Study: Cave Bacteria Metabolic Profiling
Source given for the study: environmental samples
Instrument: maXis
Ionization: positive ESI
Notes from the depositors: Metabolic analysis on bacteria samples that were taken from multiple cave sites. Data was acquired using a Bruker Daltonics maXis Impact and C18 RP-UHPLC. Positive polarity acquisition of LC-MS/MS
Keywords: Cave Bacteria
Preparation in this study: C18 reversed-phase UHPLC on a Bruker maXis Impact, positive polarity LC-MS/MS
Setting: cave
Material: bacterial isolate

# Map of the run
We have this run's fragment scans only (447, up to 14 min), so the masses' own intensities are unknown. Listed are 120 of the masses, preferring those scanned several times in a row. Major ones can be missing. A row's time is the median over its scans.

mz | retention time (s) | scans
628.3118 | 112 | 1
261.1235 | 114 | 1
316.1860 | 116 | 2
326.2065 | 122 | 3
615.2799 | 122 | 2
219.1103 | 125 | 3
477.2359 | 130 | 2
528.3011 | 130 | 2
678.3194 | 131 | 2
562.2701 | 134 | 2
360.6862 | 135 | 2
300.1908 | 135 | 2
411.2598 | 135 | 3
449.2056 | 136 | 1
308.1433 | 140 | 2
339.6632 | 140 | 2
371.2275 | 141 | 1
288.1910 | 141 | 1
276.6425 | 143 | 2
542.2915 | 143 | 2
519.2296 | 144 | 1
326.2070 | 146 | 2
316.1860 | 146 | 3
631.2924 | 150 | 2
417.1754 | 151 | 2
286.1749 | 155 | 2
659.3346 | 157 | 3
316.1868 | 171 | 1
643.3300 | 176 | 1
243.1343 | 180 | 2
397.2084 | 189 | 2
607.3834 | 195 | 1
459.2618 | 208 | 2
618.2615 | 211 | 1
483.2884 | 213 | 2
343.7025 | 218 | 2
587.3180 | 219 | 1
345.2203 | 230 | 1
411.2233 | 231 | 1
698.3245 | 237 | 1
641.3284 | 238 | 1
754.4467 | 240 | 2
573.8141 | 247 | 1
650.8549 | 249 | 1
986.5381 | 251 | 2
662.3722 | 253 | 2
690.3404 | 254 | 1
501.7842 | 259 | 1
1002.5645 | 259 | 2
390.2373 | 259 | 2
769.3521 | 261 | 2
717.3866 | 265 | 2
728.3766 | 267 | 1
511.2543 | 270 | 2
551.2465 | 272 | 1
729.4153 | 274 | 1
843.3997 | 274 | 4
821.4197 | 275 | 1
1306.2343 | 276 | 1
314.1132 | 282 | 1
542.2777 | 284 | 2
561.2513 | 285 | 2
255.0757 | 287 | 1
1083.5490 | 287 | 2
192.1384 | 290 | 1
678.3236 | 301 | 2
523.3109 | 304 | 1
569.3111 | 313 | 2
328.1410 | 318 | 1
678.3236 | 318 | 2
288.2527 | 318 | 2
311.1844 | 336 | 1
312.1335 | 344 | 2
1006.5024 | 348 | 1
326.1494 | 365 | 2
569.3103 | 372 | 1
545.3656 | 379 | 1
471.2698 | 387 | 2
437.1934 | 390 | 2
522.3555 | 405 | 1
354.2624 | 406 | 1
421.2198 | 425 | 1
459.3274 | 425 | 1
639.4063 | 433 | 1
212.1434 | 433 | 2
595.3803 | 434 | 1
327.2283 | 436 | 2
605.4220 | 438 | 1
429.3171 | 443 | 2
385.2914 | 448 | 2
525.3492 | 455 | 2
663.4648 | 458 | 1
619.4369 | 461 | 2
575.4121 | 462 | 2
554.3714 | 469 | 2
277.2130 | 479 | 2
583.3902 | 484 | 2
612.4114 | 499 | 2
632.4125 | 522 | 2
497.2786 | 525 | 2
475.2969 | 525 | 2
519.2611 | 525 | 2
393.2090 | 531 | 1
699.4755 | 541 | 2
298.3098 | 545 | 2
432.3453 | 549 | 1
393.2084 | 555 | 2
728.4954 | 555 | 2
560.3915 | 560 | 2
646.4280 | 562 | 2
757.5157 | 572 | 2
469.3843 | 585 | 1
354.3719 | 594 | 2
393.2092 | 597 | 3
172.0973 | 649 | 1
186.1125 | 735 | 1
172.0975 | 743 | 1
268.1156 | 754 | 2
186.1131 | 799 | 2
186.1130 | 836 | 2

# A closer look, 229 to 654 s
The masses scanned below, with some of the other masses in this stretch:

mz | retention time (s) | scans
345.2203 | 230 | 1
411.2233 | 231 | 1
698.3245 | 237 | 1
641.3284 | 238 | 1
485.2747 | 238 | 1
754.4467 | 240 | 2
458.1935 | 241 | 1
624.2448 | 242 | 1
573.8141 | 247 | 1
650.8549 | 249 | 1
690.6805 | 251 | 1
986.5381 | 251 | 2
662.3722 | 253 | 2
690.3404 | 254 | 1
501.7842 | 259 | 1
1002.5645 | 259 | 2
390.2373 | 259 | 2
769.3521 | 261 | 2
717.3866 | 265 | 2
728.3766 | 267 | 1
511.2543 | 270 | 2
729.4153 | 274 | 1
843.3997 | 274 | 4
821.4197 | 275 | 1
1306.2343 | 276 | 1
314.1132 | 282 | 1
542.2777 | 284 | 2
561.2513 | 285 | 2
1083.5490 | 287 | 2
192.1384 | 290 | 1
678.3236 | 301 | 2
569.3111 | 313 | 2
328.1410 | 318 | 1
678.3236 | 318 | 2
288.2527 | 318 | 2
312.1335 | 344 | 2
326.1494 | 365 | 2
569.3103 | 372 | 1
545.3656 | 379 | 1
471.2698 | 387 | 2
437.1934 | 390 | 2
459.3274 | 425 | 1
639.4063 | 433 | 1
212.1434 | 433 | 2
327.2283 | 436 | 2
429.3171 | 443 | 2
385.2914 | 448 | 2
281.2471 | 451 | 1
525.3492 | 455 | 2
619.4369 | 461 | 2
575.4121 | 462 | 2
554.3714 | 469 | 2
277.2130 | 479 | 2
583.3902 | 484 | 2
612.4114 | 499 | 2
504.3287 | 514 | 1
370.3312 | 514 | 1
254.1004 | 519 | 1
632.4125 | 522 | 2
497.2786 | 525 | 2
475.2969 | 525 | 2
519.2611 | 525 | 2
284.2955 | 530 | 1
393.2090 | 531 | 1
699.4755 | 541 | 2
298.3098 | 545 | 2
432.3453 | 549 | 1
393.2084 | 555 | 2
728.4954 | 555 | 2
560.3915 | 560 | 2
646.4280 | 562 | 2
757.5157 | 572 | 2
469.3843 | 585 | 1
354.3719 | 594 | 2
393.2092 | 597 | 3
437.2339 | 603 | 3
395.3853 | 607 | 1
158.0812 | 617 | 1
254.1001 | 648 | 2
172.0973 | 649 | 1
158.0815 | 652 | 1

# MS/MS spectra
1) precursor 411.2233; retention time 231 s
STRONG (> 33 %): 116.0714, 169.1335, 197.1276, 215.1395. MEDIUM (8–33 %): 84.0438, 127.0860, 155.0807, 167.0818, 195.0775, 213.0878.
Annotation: Small ions: 116.0714 C5H10NO2+. No formula scored well. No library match.

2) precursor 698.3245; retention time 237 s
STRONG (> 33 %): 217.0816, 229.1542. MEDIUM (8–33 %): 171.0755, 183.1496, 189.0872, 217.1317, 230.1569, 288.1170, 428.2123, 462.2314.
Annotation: No formula scored well. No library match.

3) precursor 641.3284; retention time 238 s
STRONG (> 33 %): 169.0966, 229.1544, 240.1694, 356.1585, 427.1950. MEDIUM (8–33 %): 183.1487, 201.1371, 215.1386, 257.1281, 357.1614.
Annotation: Ion C32H45N6O8+, likely [M+H]+ of C32H44N6O8; structure open. (p = 0.81).
Chance of each structure for C32H44N6O8 [M+H]+:
  CC(NC(=O)C1CCCN1C(=O)C(Cc1ccccc1)NC(=O)C1CCC(=O)N1)C(=O)NC(C(=O)N1CCCC1C(=O)O)C(C)C (in silico) (10%)
  something else (90%)
Peak formulas, by exact mass:
  169.0966 C8H13N2O2+
  183.1487 C10H19N2O+
  215.1386 C10H19N2O3+
  229.1544 C11H21N2O3+
  257.1281 C15H17N2O2+

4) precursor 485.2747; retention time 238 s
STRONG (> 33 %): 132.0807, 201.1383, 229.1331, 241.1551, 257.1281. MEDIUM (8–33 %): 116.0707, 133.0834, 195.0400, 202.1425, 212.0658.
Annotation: Ion C26H37N4O5+, likely [M+H]+ of C26H36N4O5; structure open. (p = 0.82). Likely class: Carboxylic acids and derivatives.
Peak formulas, by exact mass:
  116.0707 C5H10NO2+
  132.0807 C9H10N+
  195.0400 C8H7N2O4+
  201.1383 C13H17N2+
  212.0658 C8H10N3O4+
  229.1331 C14H17N2O+
  241.1551 C12H21N2O3+
  257.1281 C15H17N2O2+

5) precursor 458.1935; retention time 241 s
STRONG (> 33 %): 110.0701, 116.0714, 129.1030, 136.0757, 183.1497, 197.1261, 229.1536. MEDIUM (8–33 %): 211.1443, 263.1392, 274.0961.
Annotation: Small ions: 116.0714 C5H10NO2+. No formula scored well. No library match.

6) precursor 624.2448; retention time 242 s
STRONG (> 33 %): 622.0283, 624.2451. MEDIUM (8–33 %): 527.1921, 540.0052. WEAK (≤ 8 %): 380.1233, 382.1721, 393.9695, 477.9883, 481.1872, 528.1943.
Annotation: Ion C29H39N5NaO7S+, likely [M+Na]+ of C29H39N5O7S; structure open.

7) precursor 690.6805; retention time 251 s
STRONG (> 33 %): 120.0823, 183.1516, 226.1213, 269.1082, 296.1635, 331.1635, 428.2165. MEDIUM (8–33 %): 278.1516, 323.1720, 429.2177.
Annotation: No formula scored well. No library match.

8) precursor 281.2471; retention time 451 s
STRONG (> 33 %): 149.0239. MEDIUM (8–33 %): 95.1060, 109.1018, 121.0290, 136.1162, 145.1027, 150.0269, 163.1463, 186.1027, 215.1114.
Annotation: Ion formula probably C18H33O2+. This scan alone may not settle the call. Much of the strong signal is not assigned to this ion.

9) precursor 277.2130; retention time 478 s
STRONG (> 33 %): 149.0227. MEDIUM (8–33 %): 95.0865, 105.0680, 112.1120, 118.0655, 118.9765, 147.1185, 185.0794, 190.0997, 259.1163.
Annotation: Ion formula probably C18H29O2+. This scan alone may not settle the call. Much of the strong signal is not assigned to this ion.

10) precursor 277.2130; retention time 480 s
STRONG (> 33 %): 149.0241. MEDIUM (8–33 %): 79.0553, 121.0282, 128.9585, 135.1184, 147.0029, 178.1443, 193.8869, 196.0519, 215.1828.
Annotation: Ion formula probably C18H29O2+. This scan alone may not settle the call. Much of the strong signal is not assigned to this ion.

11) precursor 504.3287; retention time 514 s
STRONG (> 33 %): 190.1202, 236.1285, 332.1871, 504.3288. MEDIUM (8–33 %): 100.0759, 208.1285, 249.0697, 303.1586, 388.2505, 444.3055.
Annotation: Ion C27H47NNaO6+, likely [M+Na]+ of C27H47NO6; structure open. This scan alone may not settle the call. (p = 0.81).
Peak formulas, by exact mass:
  100.0759 C5H10NO+
  190.1202 C10H17NNaO+
  208.1285 C10H19NNaO2+
  303.1586 C16H24NaO4+
  332.1871 C17H27NNaO4+
  388.2505 C21H35NNaO4+
  444.3055 C25H43NNaO4+
  504.3288 C27H47NNaO6+ precursor

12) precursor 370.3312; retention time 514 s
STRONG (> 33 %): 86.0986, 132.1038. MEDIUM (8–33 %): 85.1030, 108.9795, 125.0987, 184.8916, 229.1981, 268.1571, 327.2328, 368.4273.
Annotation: Composition C22H44NO3+; not identified further. Much of the strong signal is not assigned to this ion.

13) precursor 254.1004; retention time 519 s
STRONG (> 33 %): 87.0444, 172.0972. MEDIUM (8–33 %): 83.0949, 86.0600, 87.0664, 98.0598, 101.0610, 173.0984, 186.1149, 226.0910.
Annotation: Small ions: 87.0444 C4H7O2+, 86.0600 C4H8NO+. Candidate ion formulas, none certain: C12H16NO5+, score 0.21. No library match.

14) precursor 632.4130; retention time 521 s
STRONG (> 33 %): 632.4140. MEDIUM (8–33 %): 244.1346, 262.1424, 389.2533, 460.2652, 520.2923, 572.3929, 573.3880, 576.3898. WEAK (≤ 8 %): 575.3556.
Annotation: Ion formula probably C34H59NNaO8+. This scan alone may not settle the call. (p = 0.73).
Peak formulas, by exact mass:
  244.1346 C15H18NO2+
  460.2652 C24H39NNaO6+
  520.2923 C26H43NNaO8+
  572.3929 C32H55NNaO6+
  575.3556 C31H52NaO8+
  632.4140 C34H59NNaO8+ precursor

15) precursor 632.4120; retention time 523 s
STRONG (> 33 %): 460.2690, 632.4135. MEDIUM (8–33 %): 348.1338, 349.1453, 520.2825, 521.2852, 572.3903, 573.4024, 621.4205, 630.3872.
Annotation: Ion formula probably C34H59NNaO8+. This scan alone may not settle the call. (p = 0.73).
Peak formulas, by exact mass:
  460.2690 C24H39NNaO6+
  520.2825 C26H43NNaO8+
  572.3903 C32H55NNaO6+
  632.4135 C34H59NNaO8+ precursor

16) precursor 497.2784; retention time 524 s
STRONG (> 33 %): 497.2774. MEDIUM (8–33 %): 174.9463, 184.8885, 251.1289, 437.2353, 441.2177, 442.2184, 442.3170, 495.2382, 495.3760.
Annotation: Ion formula probably C28H43NaO4P+. Another ion of the same compound would help confirm this.

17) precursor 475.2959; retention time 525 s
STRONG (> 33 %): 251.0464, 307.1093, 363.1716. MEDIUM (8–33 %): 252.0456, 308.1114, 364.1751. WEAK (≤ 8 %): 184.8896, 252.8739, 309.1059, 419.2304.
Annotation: Tentatively bis(2,4-ditert-butylphenyl) hydrogen phosphate, CC(C)(C)c1ccc(OP(=O)(O)Oc2ccc(C(C)(C)C)cc2C(C)(C)C)c(C(C)(C)C)c1 (C28H43O4P, [M+H]+). This scan alone may not settle the call. (p = 0.63).
Chance of each structure for C28H43O4P [M+H]+:
  bis(2,4-ditert-butylphenyl) hydrogen phosphate, CC(C)(C)c1ccc(OP(=O)(O)Oc2ccc(C(C)(C)C)cc2C(C)(C)C)c(C(C)(C)C)c1 (63%)
  something else (37%)
Peak formulas, by exact mass:
  307.1093 C16H20O4P+
  363.1716 C20H28O4P+
  419.2304 C24H36O4P+

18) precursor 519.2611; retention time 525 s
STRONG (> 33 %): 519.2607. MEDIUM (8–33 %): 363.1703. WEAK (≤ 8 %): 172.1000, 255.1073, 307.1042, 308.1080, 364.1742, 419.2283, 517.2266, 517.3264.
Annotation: Appears at about the same time as scan 17, and together they fit one molecule, C28H43O4P, as [M+H]+ there and [M+2Na-H]+ here. Going by this scan only: No formula scored well. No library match.

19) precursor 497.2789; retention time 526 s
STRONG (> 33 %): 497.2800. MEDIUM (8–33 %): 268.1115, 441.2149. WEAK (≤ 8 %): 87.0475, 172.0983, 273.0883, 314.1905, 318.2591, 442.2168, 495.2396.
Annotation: Elutes with scan 17, and together they fit one molecule, C28H43O4P, as [M+H]+ there and [M+Na]+ here. So this ion is probably C28H43NaO4P+.

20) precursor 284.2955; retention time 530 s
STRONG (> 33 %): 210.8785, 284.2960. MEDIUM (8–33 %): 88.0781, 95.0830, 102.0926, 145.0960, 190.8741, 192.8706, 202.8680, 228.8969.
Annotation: Ion formula probably C18H38NO+. Much of the strong signal is not assigned to this ion.

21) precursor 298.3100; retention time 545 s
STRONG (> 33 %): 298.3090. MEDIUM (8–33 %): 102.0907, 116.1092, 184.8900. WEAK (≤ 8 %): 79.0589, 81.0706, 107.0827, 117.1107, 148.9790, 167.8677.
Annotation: Ion formula probably C19H40NO+.

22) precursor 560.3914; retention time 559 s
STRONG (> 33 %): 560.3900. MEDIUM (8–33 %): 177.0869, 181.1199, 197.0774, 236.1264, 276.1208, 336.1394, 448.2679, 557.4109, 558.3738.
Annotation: Ion formula probably C31H55NNaO6+. This scan alone may not settle the call. (p = 0.69).
Peak formulas, by exact mass:
  177.0869 C9H14NaO2+
  181.1199 C9H18NaO2+
  197.0774 C8H14NaO4+
  336.1394 C15H23NNaO6+
  448.2679 C23H39NNaO6+
  560.3900 C31H55NNaO6+ precursor

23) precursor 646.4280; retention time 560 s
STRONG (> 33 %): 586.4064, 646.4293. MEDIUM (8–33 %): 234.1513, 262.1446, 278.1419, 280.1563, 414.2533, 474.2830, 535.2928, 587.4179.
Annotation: Ion formula probably C35H61NNaO8+. This scan alone may not settle the call. (p = 0.75).
Peak formulas, by exact mass:
  234.1513 C14H20NO2+
  278.1419 C15H20NO4+
  280.1563 C15H22NO4+
  414.2533 C21H36NO7+
  474.2830 C25H41NNaO6+
  586.4064 C33H57NNaO6+
  646.4293 C35H61NNaO8+ precursor

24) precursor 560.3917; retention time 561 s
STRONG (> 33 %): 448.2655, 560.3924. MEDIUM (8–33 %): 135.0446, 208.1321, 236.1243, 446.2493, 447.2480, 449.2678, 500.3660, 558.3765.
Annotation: Ion formula probably C31H55NNaO6+. This scan alone may not settle the call.

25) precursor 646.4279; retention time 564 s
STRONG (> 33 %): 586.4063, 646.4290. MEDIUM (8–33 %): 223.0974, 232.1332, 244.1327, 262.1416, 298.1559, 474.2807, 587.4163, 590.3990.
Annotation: Ion formula probably C35H61NNaO8+. This scan alone may not settle the call. (p = 0.72).
Peak formulas, by exact mass:
  223.0974 C12H15O4+
  474.2807 C25H41NNaO6+
  586.4063 C33H57NNaO6+
  646.4290 C35H61NNaO8+ precursor

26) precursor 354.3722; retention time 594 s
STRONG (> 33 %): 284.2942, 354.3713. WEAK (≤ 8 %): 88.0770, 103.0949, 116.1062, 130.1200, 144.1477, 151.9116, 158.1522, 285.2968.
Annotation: [M+H]+ of C23H47NO; probably amylamine-C18:0, CCCCCCCCCCCCCCCCCC(=O)NCCCCC or a near isomer. (p = 0.75). Likely class: Fatty Acyls.
Chance of each structure for C23H47NO [M+H]+:
  amylamine-C18:0, CCCCCCCCCCCCCCCCCC(=O)NCCCCC (15%)
  N-(3-methylbutyl)octadecanamide, CCCCCCCCCCCCCCCCCC(=O)NCCC(C)C (11%)
  something else (74%)
Peak formulas, by exact mass:
  88.0770 C4H10NO+
  116.1062 C6H14NO+
  158.1522 C9H20NO+
  284.2942 C18H38NO+
  354.3713 C23H48NO+ precursor

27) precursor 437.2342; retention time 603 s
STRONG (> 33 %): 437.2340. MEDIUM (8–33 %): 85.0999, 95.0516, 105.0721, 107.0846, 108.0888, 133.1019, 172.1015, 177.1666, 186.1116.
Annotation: Small ions: 85.0999 C6H13+. No formula scored well. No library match.

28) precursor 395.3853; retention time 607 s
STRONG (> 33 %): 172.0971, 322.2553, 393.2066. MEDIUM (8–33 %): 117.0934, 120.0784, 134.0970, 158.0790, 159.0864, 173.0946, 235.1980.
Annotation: No formula scored well. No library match.

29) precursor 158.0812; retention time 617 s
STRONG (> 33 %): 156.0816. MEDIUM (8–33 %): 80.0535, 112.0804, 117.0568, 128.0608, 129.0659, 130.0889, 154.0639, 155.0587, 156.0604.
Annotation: Ion formula probably C7H12NO3+. This scan alone may not settle the call. Much of the strong signal is not assigned to this ion.

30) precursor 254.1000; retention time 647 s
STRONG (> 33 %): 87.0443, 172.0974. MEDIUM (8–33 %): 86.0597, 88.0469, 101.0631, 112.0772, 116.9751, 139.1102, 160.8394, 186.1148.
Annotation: Ion C10H17NNaO5+, likely [M+Na]+ of C10H17NO5; structure open. (p = 0.74). Likely class: Carboxylic acids and derivatives. This scan alone may not settle the call.
Chance of each structure for C10H17NO5 [M+Na]+:
  2-[acetyl(2-acetyloxyethyl)amino]ethyl acetate, CC(=O)OCCN(CCOC(C)=O)C(C)=O (37%)
  something else (63%)
Peak formulas, by exact mass:
  86.0597 C4H8NO+
  87.0443 C4H7O2+
  112.0772 C6H10NO+
  172.0974 C8H14NO3+
  186.1148 C9H16NO3+

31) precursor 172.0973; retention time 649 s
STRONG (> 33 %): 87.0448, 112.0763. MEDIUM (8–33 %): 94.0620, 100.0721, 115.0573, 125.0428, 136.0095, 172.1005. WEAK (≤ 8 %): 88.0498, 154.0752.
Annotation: Ion C8H14NO3+, likely [M+H]+ of C8H13NO3; structure open. This scan alone may not settle the call. (p = 0.82).
Peak formulas, by exact mass:
  87.0448 C4H7O2+
  112.0763 C6H10NO+

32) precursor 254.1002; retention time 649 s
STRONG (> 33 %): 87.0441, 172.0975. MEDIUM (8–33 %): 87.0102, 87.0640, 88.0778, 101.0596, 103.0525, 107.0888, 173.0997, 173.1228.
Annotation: Ion C10H17NNaO5+, likely [M+Na]+ of C10H17NO5; structure open. (p = 0.75). Likely class: Carboxylic acids and derivatives. This scan alone may not settle the call.
Chance of each structure for C10H17NO5 [M+Na]+:
  2-[acetyl(2-acetyloxyethyl)amino]ethyl acetate, CC(=O)OCCN(CCOC(C)=O)C(C)=O (37%)
  something else (63%)
Peak formulas, by exact mass:
  87.0441 C4H7O2+
  101.0596 C5H9O2+
  172.0975 C8H14NO3+

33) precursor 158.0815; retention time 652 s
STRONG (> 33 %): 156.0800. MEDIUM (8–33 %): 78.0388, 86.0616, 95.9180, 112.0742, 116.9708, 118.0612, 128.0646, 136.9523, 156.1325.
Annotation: Ion formula probably C7H12NO3+. This scan alone may not settle the call. Much of the strong signal is not assigned to this ion.

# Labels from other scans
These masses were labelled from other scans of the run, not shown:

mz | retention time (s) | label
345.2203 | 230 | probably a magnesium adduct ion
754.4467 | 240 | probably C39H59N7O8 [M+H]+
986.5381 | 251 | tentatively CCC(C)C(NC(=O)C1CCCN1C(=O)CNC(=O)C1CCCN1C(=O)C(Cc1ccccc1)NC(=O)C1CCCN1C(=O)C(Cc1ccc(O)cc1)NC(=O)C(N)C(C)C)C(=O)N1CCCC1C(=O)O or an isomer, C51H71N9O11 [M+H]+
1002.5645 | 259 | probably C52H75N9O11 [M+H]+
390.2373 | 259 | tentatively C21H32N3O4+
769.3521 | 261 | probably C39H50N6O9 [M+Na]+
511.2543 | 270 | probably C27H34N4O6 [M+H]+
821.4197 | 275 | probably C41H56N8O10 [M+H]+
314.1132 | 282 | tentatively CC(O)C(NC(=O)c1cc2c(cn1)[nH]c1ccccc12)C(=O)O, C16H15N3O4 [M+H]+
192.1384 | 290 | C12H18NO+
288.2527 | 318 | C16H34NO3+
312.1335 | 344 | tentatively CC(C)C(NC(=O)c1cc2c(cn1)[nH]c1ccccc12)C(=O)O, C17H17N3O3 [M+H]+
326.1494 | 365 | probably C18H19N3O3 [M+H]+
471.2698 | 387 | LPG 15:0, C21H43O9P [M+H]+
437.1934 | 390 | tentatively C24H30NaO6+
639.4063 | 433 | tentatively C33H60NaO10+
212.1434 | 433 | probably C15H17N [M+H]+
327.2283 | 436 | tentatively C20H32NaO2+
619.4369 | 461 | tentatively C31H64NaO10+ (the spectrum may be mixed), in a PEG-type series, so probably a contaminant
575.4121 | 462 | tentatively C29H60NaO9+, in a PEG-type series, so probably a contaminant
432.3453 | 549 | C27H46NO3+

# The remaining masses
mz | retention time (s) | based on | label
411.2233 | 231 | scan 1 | not assigned
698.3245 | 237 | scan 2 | not assigned
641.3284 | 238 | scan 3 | probably C32H44N6O8 [M+H]+
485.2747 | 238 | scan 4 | probably C26H36N4O5 [M+H]+
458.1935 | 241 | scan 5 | not assigned
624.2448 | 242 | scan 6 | probably C29H39N5O7S [M+Na]+
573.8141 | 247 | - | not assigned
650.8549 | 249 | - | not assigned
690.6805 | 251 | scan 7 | not assigned
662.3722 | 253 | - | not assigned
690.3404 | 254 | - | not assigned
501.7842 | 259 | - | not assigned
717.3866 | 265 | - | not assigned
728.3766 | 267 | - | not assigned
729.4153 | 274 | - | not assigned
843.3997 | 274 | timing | probably [M+Na]+ of the molecule that gives 821.4197 (C41H56N8O10)
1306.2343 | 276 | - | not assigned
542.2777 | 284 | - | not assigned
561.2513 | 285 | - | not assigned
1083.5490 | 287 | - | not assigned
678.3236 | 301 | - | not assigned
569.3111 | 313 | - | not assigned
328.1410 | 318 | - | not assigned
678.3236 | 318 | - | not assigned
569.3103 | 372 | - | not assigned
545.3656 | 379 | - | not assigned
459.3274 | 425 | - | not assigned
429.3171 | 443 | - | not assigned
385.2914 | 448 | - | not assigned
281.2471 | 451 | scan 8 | tentatively C18H33O2+ (the spectrum may be mixed)
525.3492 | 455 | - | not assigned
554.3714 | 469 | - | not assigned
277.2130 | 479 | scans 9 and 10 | tentatively C18H29O2+ (the spectrum may be mixed)
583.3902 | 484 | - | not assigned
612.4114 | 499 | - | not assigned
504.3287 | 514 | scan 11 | probably C27H47NO6 [M+Na]+
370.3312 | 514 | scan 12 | probably C22H44NO3+ (the spectrum may be mixed)
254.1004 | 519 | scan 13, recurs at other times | not assigned (perhaps background, or a peak's tail)
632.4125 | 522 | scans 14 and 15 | tentatively C34H59NNaO8+
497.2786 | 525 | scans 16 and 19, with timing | probably [M+Na]+ of the molecule that gives 475.2969 (C28H43O4P), usually a lab contaminant
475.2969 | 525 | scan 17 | tentatively bis(2,4-ditert-butylphenyl) hydrogen phosphate, C28H43O4P [M+H]+, usually a lab contaminant
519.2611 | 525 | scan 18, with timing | probably [M+2Na-H]+ of the molecule that gives 475.2969 (C28H43O4P), usually a lab contaminant
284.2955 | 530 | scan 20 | tentatively C18H38NO+ (the spectrum may be mixed)
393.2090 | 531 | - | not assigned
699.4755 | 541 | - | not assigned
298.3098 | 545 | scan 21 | tentatively C19H40NO+
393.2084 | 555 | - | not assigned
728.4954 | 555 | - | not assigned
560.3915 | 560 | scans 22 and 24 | tentatively C31H55NNaO6+
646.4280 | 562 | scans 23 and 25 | tentatively C35H61NNaO8+
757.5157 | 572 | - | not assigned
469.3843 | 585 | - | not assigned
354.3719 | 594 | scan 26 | likely amylamine-C18:0 or an isomer, C23H47NO [M+H]+
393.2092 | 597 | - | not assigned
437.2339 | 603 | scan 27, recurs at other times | not assigned (perhaps background, or a peak's tail)
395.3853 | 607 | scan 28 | not assigned
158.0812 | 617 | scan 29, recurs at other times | tentatively C7H12NO3+ (the spectrum may be mixed) (perhaps background, or a peak's tail)
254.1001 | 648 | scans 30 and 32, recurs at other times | probably C10H17NO5 [M+Na]+ (perhaps background, or a peak's tail)
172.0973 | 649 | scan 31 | probably C8H13NO3 [M+H]+
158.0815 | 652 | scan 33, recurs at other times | tentatively C7H12NO3+ (the spectrum may be mixed) (perhaps background, or a peak's tail)

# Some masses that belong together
- At 275 s, 2 masses probably come from one molecule, C41H56N8O10: 821.4197 [M+H]+ and 843.3997 [M+Na]+.
- At 525 s, 3 masses probably come from one molecule, tentatively bis(2,4-ditert-butylphenyl) hydrogen phosphate (C28H43O4P), usually a lab contaminant: 475.2969 [M+H]+, 497.2786 [M+Na]+ and 519.2611 [M+2Na-H]+.